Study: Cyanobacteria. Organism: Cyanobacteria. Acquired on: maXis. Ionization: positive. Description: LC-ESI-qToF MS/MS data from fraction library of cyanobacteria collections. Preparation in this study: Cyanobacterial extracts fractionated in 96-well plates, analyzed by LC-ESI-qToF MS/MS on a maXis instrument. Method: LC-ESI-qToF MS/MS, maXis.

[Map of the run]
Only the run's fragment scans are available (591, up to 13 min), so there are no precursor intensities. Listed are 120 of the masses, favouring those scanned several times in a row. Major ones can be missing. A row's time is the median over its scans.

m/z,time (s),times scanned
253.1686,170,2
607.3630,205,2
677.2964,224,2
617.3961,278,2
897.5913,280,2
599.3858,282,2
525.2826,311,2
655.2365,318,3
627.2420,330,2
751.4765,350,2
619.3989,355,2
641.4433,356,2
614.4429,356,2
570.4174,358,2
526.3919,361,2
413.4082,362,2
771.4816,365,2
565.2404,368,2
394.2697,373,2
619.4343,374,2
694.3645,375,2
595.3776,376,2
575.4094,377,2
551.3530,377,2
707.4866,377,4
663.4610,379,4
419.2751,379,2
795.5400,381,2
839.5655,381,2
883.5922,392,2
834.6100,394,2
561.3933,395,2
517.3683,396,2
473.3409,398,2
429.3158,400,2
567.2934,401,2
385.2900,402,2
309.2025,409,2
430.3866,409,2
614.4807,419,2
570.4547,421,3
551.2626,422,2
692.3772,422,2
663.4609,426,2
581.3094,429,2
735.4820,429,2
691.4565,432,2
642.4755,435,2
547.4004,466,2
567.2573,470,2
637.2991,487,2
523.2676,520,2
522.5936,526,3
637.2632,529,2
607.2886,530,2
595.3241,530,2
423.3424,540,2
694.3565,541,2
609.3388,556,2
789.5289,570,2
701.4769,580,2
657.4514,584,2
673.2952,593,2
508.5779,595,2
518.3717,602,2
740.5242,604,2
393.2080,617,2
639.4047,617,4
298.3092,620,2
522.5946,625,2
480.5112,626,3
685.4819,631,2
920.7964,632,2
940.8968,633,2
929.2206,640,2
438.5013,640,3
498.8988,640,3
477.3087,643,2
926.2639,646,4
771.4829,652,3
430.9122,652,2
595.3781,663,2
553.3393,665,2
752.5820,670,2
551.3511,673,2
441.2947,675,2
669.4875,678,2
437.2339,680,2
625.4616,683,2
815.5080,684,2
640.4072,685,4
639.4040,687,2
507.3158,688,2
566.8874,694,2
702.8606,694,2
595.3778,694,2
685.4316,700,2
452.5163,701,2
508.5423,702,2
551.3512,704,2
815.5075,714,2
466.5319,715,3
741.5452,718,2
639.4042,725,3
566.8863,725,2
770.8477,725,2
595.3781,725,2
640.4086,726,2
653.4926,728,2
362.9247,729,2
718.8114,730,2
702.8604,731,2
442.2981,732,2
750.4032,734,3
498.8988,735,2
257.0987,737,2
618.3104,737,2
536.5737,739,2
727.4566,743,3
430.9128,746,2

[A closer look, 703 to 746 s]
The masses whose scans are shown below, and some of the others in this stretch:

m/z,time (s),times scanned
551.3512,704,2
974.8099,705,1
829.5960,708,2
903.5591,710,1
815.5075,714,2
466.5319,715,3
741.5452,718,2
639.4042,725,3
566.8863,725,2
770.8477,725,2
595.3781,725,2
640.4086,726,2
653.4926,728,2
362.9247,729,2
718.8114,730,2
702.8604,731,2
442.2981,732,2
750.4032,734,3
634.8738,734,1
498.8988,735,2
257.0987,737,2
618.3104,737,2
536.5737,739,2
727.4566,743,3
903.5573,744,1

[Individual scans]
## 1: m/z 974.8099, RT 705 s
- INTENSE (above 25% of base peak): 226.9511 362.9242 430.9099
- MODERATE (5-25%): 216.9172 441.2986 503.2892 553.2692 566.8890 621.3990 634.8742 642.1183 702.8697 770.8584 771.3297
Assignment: Best ion formula, uncertain: C63H108NO6+. This scan alone may not settle the call. Much of the strong signal is not assigned to this ion.

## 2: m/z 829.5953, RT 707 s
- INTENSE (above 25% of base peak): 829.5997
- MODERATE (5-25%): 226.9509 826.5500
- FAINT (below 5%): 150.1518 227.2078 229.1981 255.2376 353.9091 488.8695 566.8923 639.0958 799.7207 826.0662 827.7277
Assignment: Best ion formula, uncertain: C44H86NaO12+. Another ion of the same compound would help confirm this.

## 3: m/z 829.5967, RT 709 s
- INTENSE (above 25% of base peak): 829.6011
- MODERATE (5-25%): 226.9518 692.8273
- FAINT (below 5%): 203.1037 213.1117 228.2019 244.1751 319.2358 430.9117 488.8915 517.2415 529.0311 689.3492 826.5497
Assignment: Best ion formula, uncertain: C44H86NaO12+. Another ion of the same compound would help confirm this.

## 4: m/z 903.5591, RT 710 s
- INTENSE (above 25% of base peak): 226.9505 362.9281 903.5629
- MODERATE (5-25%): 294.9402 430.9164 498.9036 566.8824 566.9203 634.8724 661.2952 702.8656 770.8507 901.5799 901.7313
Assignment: Best ion formula, uncertain: C55H75N4O7+. This scan alone may not settle the call. Much of the strong signal is not assigned to this ion.

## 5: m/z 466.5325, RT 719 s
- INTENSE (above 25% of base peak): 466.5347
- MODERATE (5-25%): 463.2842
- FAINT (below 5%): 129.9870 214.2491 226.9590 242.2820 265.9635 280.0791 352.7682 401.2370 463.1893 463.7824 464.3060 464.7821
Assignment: Best ion formula, uncertain: C32H68N+. This scan alone may not settle the call.

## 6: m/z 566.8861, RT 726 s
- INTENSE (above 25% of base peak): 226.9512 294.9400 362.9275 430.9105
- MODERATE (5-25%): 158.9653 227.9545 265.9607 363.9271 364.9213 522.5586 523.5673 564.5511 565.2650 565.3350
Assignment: Likely salt cluster ion.

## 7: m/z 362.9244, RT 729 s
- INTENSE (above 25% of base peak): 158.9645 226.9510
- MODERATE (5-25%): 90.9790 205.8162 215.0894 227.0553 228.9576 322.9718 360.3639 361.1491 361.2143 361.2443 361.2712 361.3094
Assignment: Likely salt cluster ion.

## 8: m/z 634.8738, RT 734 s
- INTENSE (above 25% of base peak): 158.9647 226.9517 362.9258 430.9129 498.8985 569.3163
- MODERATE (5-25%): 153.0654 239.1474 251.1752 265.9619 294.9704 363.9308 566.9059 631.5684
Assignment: Likely salt cluster ion.

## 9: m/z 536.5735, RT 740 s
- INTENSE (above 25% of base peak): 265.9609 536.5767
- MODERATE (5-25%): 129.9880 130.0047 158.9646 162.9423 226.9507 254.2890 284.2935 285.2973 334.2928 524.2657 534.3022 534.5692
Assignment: Best ion formula, uncertain: C36H74NO+. This scan alone may not settle the call.

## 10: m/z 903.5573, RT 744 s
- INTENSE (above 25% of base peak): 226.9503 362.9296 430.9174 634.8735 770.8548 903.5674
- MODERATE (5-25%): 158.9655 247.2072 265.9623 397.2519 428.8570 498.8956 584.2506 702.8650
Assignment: Best ion formula, uncertain: C55H75N4O7+. This scan alone may not settle the call. Much of the strong signal is not assigned to this ion.

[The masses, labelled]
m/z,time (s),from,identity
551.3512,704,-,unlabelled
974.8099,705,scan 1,tentatively C63H108NO6+ (the spectrum may be mixed)
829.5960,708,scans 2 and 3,tentatively C44H86NaO12+
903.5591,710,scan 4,tentatively C55H75N4O7+ (the spectrum may be mixed)
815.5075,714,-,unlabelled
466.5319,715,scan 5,tentatively C32H68N+
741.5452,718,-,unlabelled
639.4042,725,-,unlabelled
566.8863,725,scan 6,probably a salt cluster ion
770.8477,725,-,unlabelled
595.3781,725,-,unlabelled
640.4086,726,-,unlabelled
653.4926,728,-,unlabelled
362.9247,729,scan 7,probably a salt cluster ion
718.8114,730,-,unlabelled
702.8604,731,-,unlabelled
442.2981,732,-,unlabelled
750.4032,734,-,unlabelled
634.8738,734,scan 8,probably a salt cluster ion
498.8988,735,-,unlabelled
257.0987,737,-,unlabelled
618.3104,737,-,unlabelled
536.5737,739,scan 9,tentatively C36H74NO+
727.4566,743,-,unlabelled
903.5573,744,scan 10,tentatively C55H75N4O7+ (the spectrum may be mixed)